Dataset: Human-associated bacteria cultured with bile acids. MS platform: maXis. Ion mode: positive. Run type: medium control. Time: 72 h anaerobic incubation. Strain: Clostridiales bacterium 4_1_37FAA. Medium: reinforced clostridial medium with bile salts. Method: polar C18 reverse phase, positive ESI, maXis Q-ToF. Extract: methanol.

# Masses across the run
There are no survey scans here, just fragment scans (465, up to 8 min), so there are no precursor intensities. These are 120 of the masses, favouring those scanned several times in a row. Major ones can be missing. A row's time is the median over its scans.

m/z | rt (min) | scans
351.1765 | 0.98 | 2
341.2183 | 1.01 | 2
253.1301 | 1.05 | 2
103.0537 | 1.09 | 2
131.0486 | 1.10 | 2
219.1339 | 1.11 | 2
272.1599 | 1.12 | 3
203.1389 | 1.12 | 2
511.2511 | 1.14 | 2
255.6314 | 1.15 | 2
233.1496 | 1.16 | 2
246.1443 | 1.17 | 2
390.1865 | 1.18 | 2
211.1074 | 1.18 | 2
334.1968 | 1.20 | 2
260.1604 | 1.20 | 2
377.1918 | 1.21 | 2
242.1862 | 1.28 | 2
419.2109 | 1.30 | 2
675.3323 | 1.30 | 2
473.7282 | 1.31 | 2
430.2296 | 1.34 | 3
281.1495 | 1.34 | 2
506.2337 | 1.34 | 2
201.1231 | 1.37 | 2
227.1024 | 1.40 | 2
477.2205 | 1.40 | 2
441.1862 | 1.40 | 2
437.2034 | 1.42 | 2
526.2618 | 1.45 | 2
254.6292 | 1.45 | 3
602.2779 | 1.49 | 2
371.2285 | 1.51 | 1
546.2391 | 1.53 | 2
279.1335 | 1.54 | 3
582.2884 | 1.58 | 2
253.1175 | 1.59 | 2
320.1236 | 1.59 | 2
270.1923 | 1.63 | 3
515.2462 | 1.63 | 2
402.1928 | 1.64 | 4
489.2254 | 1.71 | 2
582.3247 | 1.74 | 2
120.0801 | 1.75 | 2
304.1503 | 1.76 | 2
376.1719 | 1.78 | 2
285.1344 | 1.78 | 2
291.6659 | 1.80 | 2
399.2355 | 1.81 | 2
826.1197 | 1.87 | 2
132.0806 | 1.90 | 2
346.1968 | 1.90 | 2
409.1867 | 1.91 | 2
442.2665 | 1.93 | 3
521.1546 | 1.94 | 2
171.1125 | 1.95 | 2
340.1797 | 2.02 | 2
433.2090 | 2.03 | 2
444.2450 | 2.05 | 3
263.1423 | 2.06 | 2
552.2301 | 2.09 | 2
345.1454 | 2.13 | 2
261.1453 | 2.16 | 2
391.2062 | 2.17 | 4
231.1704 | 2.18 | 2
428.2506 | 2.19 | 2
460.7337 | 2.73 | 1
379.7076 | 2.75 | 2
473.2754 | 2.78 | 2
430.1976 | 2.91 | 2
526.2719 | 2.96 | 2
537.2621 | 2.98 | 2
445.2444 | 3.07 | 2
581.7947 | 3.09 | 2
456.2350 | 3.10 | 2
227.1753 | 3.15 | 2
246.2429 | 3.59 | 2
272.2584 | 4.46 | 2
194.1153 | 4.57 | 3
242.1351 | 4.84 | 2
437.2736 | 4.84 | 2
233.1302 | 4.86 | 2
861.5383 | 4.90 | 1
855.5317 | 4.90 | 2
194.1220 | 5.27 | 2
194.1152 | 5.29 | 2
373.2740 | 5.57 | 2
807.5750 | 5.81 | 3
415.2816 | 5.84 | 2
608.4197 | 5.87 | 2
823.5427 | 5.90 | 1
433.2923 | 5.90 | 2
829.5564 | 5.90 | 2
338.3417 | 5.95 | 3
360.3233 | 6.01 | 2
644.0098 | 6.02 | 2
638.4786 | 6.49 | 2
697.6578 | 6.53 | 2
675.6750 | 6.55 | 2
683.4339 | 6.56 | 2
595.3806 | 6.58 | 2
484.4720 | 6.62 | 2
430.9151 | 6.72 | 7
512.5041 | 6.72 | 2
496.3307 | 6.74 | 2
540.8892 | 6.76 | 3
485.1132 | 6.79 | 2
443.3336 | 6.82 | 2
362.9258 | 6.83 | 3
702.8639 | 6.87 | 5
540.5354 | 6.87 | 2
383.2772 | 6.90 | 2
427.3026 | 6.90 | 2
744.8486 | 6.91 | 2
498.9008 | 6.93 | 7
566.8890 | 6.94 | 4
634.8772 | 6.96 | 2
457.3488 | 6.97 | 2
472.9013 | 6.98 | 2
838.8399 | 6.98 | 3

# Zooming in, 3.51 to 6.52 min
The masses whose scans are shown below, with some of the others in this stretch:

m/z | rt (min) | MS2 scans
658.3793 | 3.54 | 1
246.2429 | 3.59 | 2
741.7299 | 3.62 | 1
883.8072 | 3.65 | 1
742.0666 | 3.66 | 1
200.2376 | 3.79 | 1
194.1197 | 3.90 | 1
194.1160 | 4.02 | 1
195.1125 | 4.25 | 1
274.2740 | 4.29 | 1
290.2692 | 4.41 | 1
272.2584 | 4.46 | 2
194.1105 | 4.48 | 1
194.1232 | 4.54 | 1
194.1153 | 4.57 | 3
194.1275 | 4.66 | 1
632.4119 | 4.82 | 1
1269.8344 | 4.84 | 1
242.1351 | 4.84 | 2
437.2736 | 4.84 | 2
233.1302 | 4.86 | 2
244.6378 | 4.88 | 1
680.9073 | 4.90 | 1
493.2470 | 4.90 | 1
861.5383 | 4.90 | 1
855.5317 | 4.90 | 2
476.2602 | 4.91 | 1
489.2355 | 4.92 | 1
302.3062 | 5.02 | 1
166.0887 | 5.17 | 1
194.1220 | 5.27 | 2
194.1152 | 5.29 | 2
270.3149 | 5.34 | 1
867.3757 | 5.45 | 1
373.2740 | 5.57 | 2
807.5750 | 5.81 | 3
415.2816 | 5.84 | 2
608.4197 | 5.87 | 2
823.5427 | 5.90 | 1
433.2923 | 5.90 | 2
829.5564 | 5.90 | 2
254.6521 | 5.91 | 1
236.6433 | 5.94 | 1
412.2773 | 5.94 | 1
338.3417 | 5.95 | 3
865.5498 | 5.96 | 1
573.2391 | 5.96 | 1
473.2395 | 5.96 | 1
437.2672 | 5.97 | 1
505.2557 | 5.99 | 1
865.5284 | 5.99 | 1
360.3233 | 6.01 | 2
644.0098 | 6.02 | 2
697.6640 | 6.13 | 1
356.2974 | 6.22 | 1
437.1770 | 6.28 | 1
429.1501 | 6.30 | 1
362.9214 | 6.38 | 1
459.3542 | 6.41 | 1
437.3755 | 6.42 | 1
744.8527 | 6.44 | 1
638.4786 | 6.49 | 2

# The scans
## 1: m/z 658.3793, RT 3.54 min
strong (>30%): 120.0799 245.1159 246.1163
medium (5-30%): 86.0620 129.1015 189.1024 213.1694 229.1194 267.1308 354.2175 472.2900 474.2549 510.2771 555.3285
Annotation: Small ions: 120.0799 C8H10N+.

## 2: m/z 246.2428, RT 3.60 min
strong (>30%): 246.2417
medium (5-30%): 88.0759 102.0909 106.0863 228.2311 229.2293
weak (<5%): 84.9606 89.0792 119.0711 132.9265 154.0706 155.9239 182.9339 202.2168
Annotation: The ion is C14H32NO2+.
Fragment ions: 246.2417 precursor; 228.2311 C14H30NO+ (loss of H2O); 202.2168 C12H28NO+ (loss of C2H4O); 106.0863 C4H12NO2+; 102.0909 C5H12NO+; 88.0759 C4H10NO+

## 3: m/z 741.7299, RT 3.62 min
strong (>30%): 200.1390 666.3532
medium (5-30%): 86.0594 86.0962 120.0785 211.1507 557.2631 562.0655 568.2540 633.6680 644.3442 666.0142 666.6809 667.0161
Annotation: Small ions: 86.0962 C5H12N+, 86.0594 C4H8NO+.

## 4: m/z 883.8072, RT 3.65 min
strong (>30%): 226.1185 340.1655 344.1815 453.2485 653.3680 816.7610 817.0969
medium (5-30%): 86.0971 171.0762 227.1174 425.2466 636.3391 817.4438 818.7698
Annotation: Small ions: 171.0762 C7H11N2O3+, 86.0971 C5H12N+.

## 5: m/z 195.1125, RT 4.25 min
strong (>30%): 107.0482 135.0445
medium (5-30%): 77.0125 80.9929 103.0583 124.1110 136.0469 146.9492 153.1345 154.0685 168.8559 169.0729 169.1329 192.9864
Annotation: The ion is C10H15N2O2+. This scan alone may not settle the call.
Structure candidates for C10H14N2O2 [M+H]+, most likely first: 2-aminoethyl 4-(aminomethyl)benzoate, NCCOC(=O)c1ccc(CN)cc1 0.05; N-(2-aminoethyl)-2-(4-hydroxyphenyl)acetamide, NCCNC(=O)Cc1ccc(O)cc1 0.03; 4-[(2-aminoethylamino)methyl]benzoic acid, NCCNCc1ccc(C(=O)O)cc1 0.03; none of these 0.89
Fragment ions: 135.0445 C8H7O2+ (loss of C2H8N2); 107.0482 C7H7O+ (loss of C3H8N2O); 77.0125 C4HN2+

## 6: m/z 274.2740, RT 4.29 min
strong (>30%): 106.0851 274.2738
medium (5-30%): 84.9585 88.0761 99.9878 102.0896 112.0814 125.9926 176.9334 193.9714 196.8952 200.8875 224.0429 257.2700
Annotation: Best ion formula, uncertain: C16H36NO2+.

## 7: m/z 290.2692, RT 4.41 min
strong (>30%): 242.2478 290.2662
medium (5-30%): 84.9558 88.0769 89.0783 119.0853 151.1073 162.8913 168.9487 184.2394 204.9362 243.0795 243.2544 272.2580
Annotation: Candidate ion formulas, none certain: C16H36NO3+ 0.76. Top candidate: [M+H]+ of C16H35NO3. Assuming C16H36NO3+: fragments: 272.2580 C16H34NO2+, 242.2478 C15H32NO+, 119.0853 C9H11+. Mass differences fit H2O to 272.2580.

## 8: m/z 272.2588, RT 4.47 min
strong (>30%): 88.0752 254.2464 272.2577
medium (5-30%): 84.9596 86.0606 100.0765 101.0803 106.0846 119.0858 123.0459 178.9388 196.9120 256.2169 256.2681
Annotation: Likely formula C16H33NO2 ([M+H]+, ion C16H34NO2+).
Fragment ions: 272.2577 precursor; 254.2464 C16H32NO+ (loss of H2O); 119.0858 C9H11+; 100.0765 C5H10NO+; 88.0752 C4H10NO+; 86.0606 C4H8NO+

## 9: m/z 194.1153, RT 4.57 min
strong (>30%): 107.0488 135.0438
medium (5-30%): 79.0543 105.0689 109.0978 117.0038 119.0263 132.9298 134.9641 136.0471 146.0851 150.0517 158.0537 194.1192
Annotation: Small ions: 105.0689 C8H9+.

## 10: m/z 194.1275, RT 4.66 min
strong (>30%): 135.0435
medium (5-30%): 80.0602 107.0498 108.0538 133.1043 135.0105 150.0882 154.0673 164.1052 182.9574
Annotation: Best ion formula, uncertain: C10H16N3O+. This spectrum alone may not be enough to confirm it.

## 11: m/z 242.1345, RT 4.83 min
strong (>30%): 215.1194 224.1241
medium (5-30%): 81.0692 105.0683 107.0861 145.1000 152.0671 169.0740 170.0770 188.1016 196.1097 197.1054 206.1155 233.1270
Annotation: Mass differences fit H2O to 224.1241, 3 H2O to 188.1016. Small ions: 107.0861 C8H11+.

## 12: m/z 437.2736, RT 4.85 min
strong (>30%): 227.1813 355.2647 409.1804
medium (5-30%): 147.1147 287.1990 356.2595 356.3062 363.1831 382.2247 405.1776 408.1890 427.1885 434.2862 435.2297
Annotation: Best ion formula, uncertain: C25H41O4S+. This scan alone may not settle the call.

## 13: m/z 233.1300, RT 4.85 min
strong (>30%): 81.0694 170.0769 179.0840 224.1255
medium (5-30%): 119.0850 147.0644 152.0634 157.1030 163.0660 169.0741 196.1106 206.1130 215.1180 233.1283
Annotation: Small ions: 119.0850 C9H11+, 81.0694 C6H9+.

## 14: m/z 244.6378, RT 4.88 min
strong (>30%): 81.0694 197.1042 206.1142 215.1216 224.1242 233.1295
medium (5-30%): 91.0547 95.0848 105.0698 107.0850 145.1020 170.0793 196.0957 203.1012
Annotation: No annotation.

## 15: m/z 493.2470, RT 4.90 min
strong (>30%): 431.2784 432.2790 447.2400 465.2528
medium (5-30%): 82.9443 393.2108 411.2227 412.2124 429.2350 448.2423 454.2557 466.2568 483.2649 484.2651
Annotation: Best ion formula, uncertain: C27H33N4O5+. This scan alone may not settle the call. Some main peaks are unassigned, so the spectrum may be mixed.

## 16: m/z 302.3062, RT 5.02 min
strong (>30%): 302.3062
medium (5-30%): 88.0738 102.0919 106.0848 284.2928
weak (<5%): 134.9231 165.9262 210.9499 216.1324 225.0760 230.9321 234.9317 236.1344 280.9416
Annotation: The ion is C18H40NO2+.

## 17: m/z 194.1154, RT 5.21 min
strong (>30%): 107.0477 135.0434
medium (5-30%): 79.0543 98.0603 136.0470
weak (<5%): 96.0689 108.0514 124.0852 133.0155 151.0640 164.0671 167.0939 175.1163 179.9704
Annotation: Small ions: 98.0603 C5H8NO+.

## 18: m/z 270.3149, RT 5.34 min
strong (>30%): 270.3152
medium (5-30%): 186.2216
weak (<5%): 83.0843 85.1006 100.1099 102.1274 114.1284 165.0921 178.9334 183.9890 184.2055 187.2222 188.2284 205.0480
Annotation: The ion is C18H40N+. This scan alone may not settle the call.
Fragment ions: 270.3152 precursor; 186.2216 C12H28N+ (loss of C6H12); 184.2055 C12H26N+ (loss of C6H14); 102.1274 C6H16N+; 85.1006 C6H13+

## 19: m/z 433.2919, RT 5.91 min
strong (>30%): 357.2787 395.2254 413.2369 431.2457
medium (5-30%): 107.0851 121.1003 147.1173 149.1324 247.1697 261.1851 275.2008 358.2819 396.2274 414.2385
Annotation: The ion is C24H42NaO5+. This ion alone may not settle the call. Some main peaks are unassigned, so the spectrum may be mixed.

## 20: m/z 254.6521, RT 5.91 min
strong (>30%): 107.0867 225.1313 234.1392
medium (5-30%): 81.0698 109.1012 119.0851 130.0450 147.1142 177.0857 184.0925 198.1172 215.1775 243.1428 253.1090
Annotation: No annotation.

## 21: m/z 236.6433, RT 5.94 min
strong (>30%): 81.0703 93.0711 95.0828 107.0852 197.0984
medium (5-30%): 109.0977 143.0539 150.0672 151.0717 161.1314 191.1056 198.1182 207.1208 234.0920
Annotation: No confident match or formula.

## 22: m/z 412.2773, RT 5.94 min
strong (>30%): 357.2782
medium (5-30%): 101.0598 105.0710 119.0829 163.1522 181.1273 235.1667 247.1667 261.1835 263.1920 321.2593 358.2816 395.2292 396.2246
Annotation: Small ions: 101.0598 C5H9O2+.

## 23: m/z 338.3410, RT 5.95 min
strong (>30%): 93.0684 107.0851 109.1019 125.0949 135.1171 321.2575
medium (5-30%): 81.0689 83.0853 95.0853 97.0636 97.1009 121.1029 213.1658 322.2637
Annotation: Best ion formula, uncertain: C22H44NO+. Some main peaks are unassigned, so the spectrum may be mixed.

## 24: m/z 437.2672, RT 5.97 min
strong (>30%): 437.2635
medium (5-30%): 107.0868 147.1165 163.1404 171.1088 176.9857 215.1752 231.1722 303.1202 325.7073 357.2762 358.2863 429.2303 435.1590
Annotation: Best ion formula, uncertain: C26H38NaO4+. This scan alone may not settle the call.

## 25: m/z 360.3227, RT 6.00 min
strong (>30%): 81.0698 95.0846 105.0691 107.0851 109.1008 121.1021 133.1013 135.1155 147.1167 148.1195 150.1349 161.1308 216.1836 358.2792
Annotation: Best ion formula, uncertain: C22H43NNaO+. This ion alone may not settle the call.

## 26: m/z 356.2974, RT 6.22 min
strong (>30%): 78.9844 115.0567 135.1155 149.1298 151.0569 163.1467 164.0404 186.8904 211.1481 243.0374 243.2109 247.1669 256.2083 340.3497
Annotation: Best ion formula, uncertain: C24H38NO+. This scan alone may not settle the call. Some main peaks are unassigned, so the spectrum may be mixed.

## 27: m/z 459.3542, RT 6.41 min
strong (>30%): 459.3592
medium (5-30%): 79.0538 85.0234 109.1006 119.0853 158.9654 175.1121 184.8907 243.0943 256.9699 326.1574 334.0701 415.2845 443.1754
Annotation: Small ions: 119.0853 C9H11+, 109.1006 C8H13+, 79.0538 C6H7+.

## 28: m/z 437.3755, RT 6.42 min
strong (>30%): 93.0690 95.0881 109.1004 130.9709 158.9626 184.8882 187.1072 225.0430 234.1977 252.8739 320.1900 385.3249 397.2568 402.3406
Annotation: Small ions: 109.1004 C8H13+, 93.0690 C7H9+.

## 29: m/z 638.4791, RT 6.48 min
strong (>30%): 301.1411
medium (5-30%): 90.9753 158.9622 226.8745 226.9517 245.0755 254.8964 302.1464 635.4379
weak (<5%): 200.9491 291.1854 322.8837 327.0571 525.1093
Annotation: Best ion formula, uncertain: C33H69NO8P+. This scan alone may not settle the call.
Fragment ions: 301.1411 C11H26O7P+

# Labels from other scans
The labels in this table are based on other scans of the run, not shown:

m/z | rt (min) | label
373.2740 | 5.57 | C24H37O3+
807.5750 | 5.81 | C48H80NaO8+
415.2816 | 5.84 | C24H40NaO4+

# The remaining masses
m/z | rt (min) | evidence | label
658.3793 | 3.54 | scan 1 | unlabelled
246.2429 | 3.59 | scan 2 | C14H32NO2+
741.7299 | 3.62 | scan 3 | unlabelled
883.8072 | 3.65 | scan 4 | unlabelled
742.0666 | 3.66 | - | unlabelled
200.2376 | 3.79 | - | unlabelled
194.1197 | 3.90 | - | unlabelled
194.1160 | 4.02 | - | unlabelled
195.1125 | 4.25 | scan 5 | probably C10H15N2O2+
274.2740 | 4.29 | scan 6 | tentatively C16H36NO2+
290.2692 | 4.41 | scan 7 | unlabelled
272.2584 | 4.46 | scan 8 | probably C16H33NO2 [M+H]+
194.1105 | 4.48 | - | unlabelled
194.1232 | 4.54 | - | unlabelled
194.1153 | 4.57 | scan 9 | unlabelled
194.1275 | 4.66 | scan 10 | tentatively C10H16N3O+
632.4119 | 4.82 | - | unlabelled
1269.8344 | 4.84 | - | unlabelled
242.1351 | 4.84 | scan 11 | unlabelled
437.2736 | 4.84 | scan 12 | tentatively C25H41O4S+
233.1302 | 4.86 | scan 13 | unlabelled
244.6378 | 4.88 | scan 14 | unlabelled
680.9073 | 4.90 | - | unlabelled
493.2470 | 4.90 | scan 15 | tentatively C27H33N4O5+ (the spectrum may be mixed)
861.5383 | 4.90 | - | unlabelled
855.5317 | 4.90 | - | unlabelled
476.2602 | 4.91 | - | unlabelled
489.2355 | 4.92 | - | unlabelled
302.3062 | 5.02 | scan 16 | probably C18H40NO2+
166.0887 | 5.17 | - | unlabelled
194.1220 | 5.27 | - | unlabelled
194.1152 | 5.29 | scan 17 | unlabelled
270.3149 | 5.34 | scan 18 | probably C18H40N+
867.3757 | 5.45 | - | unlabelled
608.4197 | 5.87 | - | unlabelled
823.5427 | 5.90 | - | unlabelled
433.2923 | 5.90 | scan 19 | probably C24H42NaO5+ (the spectrum may be mixed)
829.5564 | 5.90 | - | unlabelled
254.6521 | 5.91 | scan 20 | unlabelled
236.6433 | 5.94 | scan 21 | unlabelled
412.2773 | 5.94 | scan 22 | unlabelled
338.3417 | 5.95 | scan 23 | tentatively C22H44NO+ (the spectrum may be mixed)
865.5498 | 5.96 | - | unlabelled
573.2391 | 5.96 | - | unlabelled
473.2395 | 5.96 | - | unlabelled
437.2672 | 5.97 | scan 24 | tentatively C26H38NaO4+
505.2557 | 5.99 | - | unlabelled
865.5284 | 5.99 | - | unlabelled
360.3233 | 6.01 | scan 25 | tentatively C22H43NNaO+
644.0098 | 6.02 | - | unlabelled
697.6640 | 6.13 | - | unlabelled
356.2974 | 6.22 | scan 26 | tentatively C24H38NO+ (the spectrum may be mixed)
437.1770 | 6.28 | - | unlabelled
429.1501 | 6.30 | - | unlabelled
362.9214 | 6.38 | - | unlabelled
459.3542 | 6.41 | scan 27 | unlabelled
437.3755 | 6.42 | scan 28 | unlabelled
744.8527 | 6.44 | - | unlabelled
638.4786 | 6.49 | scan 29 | tentatively C33H69NO8P+